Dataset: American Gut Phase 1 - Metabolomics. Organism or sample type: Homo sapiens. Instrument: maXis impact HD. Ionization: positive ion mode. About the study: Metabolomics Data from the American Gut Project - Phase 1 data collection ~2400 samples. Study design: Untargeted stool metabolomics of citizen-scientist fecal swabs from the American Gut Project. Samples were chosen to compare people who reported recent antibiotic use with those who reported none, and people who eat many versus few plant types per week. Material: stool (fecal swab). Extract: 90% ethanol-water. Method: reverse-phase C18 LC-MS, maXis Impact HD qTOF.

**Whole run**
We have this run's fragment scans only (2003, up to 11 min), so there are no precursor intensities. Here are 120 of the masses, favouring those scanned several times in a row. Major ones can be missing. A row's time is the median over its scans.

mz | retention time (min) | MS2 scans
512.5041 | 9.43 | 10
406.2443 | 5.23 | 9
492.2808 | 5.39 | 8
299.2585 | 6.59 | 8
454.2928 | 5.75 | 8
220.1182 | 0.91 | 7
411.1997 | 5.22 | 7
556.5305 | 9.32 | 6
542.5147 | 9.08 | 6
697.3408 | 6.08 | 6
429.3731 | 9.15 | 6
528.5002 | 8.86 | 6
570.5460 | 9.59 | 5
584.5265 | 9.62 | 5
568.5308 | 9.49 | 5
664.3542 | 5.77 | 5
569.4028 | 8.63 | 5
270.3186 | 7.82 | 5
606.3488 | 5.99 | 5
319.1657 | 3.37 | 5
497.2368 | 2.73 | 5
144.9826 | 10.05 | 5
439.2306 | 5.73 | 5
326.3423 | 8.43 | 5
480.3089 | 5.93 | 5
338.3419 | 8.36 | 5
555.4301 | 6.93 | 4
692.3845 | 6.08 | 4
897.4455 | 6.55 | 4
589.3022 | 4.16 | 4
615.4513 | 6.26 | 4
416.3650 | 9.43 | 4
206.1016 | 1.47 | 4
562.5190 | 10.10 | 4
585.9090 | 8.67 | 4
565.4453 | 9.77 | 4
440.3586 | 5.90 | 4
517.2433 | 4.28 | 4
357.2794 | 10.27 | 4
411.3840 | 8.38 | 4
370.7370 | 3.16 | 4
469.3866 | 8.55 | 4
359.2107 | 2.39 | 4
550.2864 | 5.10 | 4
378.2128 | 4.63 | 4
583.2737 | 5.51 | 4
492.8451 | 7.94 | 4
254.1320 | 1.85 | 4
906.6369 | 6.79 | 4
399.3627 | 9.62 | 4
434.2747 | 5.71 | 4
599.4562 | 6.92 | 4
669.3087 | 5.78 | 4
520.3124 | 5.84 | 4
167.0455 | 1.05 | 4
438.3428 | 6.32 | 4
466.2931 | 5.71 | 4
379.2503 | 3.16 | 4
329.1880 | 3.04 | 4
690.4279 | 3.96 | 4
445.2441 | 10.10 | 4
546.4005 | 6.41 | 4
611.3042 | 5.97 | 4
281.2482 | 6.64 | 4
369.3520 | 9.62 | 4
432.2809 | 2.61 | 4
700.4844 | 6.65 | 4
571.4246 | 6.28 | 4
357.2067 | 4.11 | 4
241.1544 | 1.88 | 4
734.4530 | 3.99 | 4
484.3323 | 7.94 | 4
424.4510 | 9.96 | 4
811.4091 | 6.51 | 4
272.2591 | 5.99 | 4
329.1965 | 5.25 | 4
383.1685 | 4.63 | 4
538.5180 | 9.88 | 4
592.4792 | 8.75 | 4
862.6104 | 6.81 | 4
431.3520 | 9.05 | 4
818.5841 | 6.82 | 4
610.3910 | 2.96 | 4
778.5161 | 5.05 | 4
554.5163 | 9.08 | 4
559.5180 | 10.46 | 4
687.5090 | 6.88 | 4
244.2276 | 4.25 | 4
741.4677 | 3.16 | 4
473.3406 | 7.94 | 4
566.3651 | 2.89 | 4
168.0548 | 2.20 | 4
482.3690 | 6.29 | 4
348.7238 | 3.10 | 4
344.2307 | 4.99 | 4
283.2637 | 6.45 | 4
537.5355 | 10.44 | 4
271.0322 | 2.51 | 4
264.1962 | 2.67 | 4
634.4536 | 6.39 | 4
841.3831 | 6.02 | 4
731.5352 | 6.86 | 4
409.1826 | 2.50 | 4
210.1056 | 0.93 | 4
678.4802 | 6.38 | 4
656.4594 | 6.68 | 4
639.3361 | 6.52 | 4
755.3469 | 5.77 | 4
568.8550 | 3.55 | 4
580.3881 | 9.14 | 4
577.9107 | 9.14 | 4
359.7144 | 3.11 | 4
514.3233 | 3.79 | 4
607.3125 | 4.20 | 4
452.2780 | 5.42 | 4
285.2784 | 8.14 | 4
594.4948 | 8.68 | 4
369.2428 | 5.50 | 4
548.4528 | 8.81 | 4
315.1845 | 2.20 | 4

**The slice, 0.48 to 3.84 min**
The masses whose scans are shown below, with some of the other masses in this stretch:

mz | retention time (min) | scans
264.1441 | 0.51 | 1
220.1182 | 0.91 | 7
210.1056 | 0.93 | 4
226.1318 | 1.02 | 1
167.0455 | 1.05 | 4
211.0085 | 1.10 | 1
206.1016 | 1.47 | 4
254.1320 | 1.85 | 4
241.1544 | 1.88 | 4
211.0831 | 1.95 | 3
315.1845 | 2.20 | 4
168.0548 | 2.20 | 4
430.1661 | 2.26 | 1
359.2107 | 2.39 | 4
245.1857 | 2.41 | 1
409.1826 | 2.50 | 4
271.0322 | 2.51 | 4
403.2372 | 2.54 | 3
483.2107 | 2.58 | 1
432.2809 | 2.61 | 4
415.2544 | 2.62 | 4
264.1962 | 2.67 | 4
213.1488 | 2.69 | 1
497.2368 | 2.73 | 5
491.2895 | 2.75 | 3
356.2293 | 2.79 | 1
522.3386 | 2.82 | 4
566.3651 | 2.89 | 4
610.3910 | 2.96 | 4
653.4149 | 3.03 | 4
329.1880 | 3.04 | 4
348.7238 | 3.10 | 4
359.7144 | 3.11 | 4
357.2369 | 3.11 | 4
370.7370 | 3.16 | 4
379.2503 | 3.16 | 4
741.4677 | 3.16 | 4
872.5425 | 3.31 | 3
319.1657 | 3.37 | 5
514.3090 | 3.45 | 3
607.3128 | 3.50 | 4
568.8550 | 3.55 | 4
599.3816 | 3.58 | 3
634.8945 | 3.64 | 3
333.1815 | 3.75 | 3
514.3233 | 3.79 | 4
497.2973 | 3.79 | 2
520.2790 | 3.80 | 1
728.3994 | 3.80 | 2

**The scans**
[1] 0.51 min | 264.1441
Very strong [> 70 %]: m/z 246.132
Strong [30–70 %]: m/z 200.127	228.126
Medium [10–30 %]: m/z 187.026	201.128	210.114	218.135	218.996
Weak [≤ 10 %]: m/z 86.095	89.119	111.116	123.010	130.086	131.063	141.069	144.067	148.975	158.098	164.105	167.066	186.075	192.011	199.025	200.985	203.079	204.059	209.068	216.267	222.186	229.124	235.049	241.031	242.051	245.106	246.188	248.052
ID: Ion formula C11H22NO6+; adduct and structure open. (p = 0.98).
Peak assignments: m/z 111.116 C8H15+; m/z 130.086 C6H12NO2+; m/z 186.075 C8H12NO4+; m/z 200.127 C10H18NO3+ loss of CH2O2 + H2O; m/z 246.132 C11H20NO5+ loss of H2O

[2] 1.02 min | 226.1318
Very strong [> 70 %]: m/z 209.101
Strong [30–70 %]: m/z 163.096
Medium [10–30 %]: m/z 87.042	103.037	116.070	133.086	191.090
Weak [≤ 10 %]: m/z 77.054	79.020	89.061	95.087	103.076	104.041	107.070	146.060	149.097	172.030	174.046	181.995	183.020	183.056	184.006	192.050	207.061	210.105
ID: Unknown.

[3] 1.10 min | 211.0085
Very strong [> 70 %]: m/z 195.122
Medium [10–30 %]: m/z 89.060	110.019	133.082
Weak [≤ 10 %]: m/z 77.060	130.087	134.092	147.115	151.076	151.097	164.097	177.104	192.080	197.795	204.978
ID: No confident match or formula.

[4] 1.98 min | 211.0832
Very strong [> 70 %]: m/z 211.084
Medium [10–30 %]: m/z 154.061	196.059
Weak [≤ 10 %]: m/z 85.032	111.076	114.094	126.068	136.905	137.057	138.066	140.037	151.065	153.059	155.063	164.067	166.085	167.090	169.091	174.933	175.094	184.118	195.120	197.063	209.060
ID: 1,3,7-trimethyluric acid, Cn1c(=O)c2c(nc(O)n2C)n(C)c1=O or a close isomer (C8H10N4O3, [M+H]+). (p = 0.93). Class: Imidazopyrimidines.
Peak assignments: m/z 138.066 C6H8N3O+ loss of C2H3NO2; m/z 154.061 C6H8N3O2+ loss of C2H3NO; m/z 196.059 C7H8N4O3+•; m/z 211.084 C8H11N4O3+ (precursor)
Ranked candidates for C8H10N4O3 [M+H]+: 0.43 1,3,7-trimethyluric acid, Cn1c(=O)c2c(nc(O)n2C)n(C)c1=O; 0.11 1,7,9-trimethyl-3H-purine-2,6,8-trione, Cn1c(=O)[nH]c2c(c1=O)n(C)c(=O)n2C; 0.08 1,3,9-trimethyluric acid, Cn1c(=O)c2[nH]c(=O)n(C)c2n(C)c1=O; 0.38 none of these

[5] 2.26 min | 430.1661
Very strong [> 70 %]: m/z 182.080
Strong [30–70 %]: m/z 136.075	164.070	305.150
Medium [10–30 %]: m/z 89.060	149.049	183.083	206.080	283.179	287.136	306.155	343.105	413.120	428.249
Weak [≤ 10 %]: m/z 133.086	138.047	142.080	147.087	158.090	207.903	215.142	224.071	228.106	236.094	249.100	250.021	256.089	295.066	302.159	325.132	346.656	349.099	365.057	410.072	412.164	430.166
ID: Low-mass fragments fit 133.086 C6H13O3+, 89.060 C4H9O2+. Possible markers: 89.060 (polyethylene glycol unit).

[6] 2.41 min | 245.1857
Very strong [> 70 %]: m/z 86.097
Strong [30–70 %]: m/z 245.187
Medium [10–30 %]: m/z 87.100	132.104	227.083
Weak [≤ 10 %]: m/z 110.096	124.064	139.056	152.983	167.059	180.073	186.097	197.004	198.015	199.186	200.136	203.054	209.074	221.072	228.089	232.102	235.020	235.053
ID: C12H25N2O3+; most likely C12H24N2O3 as [M+H]+. No structure assigned. (p = 0.90).
Peak assignments: m/z 86.097 C5H12N+; m/z 110.096 C7H12N+; m/z 245.187 C12H25N2O3+ (precursor)
Ranked candidates for C12H24N2O3 [M+H]+: 0.25 Leucylleucine, CC(C)CC(N)C(=O)NC(CC(C)C)C(=O)O; 0.12 H-Leu-Ile-OH, CCC(C)C(NC(=O)C(N)CC(C)C)C(=O)O; 0.03 H-Ile-Leu-OH, CCC(C)C(N)C(=O)NC(CC(C)C)C(=O)O; 0.60 none of these

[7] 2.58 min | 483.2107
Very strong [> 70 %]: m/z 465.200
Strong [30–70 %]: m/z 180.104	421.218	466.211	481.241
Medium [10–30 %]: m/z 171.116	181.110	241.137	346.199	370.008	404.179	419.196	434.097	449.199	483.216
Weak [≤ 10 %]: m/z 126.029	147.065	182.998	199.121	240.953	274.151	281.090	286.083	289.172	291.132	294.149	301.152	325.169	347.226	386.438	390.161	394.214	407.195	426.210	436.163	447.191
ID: Losses from the precursor: H2O to 465.200, CH2O2 + H2O to 419.196. Low-mass fragments fit 171.116 C13H15+.

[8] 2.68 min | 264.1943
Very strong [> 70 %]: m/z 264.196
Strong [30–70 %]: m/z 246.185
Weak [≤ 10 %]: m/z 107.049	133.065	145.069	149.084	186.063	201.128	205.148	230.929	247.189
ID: Tentatively Desvenlafaxine, CN(C)CC(c1ccc(O)cc1)C1(O)CCCCC1 (C16H25NO2, [M+H]+). (p = 0.70).
Peak assignments: m/z 107.049 C7H7O+; m/z 133.065 C9H9O+; m/z 201.128 C14H17O+; m/z 246.185 C16H24NO+ loss of H2O; m/z 264.196 C16H26NO2+ (precursor)
Ranked candidates for C16H25NO2 [M+H]+: 0.70 Desvenlafaxine, CN(C)CC(c1ccc(O)cc1)C1(O)CCCCC1; 0.30 none of these

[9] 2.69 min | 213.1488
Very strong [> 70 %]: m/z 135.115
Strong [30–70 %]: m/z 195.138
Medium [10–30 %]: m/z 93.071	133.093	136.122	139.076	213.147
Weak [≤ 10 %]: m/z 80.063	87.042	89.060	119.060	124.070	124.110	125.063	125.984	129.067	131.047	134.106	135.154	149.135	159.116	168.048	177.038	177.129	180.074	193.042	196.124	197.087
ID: Ion formula C12H21O3+; adduct and structure open. This scan alone may not settle the call. Much of the strong signal is not assigned to this ion.

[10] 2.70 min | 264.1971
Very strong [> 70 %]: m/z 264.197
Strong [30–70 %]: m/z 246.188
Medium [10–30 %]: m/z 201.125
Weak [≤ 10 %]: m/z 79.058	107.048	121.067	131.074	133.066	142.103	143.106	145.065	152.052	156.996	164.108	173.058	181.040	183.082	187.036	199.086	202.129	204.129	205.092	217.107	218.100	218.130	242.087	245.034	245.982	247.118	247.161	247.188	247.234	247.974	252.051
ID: Ion formula probably C16H26NO2+.

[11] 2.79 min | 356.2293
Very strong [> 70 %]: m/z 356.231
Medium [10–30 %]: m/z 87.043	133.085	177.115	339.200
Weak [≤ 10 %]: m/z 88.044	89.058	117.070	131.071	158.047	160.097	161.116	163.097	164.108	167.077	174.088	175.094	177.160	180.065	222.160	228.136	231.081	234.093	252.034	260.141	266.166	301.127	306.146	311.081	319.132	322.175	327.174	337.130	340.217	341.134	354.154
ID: Formula candidates: C15H34NO8+ 0.11. Low-mass fragments fit 117.070 C9H9+.

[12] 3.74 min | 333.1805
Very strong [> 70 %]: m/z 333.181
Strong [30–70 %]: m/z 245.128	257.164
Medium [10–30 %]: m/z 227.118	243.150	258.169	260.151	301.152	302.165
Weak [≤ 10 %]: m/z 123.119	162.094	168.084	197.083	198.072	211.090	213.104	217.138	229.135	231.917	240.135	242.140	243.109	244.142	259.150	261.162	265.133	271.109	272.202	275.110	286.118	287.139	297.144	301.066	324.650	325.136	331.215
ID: C18H25N2O4+; most likely C18H24N2O4 as [M+H]+. No structure assigned.

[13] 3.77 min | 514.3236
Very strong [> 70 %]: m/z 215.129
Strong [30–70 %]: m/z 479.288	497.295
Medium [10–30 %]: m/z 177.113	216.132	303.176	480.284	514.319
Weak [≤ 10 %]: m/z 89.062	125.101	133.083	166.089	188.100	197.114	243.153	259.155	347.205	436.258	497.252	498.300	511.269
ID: Ion formula probably C23H48NO11+. This scan alone may not settle the call. (p = 0.79).
Peak assignments: m/z 215.129 C14H17NO+•; m/z 497.295 C23H45O11+ loss of NH3; m/z 514.319 C23H48NO11+ (precursor)

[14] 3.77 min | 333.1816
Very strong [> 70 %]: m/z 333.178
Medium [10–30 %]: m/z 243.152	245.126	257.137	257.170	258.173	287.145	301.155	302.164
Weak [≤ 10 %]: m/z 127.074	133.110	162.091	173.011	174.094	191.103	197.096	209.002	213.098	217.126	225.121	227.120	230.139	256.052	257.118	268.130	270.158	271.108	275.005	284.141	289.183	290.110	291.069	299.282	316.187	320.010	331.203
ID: Ion formula probably C18H25N2O4+. This scan alone may not settle the call.

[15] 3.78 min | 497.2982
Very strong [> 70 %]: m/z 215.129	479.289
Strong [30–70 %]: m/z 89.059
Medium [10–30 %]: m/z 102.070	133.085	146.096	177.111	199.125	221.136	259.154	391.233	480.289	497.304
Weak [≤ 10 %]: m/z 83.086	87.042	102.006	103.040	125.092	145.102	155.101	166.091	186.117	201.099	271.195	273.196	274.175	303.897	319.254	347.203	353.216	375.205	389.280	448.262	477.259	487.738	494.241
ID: Ion formula probably C23H45O11+. This scan alone may not settle the call.

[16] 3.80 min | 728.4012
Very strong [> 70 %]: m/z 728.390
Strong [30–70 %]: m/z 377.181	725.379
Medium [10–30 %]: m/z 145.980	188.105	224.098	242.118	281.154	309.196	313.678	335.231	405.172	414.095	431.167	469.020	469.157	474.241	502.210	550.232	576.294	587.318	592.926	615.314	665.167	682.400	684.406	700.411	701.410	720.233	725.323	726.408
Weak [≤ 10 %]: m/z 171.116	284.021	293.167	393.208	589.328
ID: Ion formula probably C36H54N7O9+. This scan alone may not settle the call. (p = 0.79).
Peak assignments: m/z 171.116 C13H15+; m/z 224.098 C5H14N5O5+; m/z 242.118 C15H16NO2+; m/z 281.154 C19H21O2+; m/z 309.196 C20H25N2O+; m/z 405.172 C14H25N6O8+; m/z 469.157 C24H25N2O8+; m/z 550.232 C30H34N2O8+•; m/z 684.406 C35H54N7O7+ loss of CO2; m/z 728.390 C36H54N7O9+ (precursor)
Ranked candidates for C36H53N7O9 [M+H]+: 0.14 CC(C)CC1NC(=O)C(Cc2ccc(O)cc2)NC(=O)CNC(=O)C(CO)NC(=O)C2CCCN2C(=O)C2CCCN2C(=O)C(CC(C)C)NC1=O; 0.86 none of these

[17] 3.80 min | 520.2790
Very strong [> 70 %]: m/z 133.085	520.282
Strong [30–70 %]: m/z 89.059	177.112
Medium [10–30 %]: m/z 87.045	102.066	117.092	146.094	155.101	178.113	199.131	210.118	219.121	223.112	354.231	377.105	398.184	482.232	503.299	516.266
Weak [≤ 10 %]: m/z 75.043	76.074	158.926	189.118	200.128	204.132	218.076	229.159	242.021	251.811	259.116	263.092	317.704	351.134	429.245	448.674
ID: Low-mass fragments fit 102.066 C3H8N3O+, 89.059 C4H9O2+. Possible markers: 89.059 (polyethylene glycol unit).

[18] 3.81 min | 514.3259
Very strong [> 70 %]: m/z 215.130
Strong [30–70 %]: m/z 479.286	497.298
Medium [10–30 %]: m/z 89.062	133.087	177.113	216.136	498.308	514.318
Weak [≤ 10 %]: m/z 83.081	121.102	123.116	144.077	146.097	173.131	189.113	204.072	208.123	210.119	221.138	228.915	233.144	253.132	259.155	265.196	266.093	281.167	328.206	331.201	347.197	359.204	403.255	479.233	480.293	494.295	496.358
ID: Losses from the precursor: NH3 to 497.298, H2O + NH3 to 479.286. Low-mass fragments fit 146.097 C10H12N+, 123.116 C9H15+, 121.102 C9H13+.

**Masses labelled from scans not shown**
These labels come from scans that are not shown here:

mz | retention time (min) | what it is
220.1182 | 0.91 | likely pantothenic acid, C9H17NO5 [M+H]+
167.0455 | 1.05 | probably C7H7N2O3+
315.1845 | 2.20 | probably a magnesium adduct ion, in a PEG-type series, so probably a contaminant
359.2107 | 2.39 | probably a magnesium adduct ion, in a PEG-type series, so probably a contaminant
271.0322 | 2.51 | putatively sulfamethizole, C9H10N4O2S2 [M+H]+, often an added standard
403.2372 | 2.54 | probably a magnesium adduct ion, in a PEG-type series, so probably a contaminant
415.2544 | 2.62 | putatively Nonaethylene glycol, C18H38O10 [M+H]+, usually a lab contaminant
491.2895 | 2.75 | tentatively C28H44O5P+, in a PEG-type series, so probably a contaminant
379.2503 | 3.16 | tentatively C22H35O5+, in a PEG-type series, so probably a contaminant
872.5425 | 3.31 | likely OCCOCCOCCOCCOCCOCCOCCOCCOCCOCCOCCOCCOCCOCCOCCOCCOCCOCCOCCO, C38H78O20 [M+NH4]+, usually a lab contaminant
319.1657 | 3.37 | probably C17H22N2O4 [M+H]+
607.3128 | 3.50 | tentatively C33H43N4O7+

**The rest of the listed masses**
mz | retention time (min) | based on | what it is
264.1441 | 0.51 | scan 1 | C11H22NO6+
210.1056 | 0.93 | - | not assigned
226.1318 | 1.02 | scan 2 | not assigned
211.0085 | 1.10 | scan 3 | not assigned
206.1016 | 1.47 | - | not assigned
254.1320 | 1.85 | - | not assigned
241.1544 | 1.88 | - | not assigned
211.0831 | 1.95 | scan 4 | 1,3,7-trimethyluric acid or an isomer, C8H10N4O3 [M+H]+
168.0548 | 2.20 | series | likely a PEG-type polymer or detergent, one of a series 44.026 Da apart in neutral mass
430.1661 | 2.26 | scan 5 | not assigned
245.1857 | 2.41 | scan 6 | probably C12H24N2O3 [M+H]+
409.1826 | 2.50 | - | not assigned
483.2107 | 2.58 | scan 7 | not assigned
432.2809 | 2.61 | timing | probably [M+NH4]+ of the molecule that gives 415.2544 (putatively Nonaethylene glycol), usually a lab contaminant
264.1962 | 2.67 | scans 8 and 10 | tentatively Desvenlafaxine, C16H25NO2 [M+H]+
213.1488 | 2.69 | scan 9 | probably C12H21O3+ (the spectrum may be mixed)
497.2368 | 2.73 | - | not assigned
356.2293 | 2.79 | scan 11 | not assigned
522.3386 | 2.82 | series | likely a PEG-type polymer or detergent, one of a series 44.026 Da apart in neutral mass
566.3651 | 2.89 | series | likely a PEG-type polymer or detergent, one of a series 44.026 Da apart in neutral mass
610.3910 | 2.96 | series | likely a PEG-type polymer or detergent, one of a series 44.026 Da apart in neutral mass
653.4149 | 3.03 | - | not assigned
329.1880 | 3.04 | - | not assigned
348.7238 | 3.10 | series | likely a PEG-type polymer or detergent, one of a series 44.026 Da apart in neutral mass
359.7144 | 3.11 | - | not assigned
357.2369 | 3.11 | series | likely a PEG-type polymer or detergent, one of a series 44.026 Da apart in neutral mass
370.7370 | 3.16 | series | likely a PEG-type polymer or detergent, one of a series 44.026 Da apart in neutral mass
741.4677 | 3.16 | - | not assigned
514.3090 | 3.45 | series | likely a PEG-type polymer or detergent, one of a series 44.026 Da apart in neutral mass
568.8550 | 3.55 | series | likely a PEG-type polymer or detergent, one of a series 44.026 Da apart in neutral mass
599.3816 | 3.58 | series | likely a PEG-type polymer or detergent, one of a series 44.026 Da apart in neutral mass
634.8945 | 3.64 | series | likely a PEG-type polymer or detergent, one of a series 44.026 Da apart in neutral mass
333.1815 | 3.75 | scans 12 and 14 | probably C18H24N2O4 [M+H]+
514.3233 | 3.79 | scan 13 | tentatively C23H48NO11+
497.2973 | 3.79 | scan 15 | tentatively C23H45O11+, in a PEG-type series, so probably a contaminant
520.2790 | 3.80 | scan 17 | not assigned
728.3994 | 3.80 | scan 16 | tentatively C36H54N7O9+

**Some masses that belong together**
- At 2.62 min, 2 masses probably come from one molecule, putatively Nonaethylene glycol (C18H38O10), usually a lab contaminant: 415.2544 [M+H]+ and 432.2809 [M+NH4]+.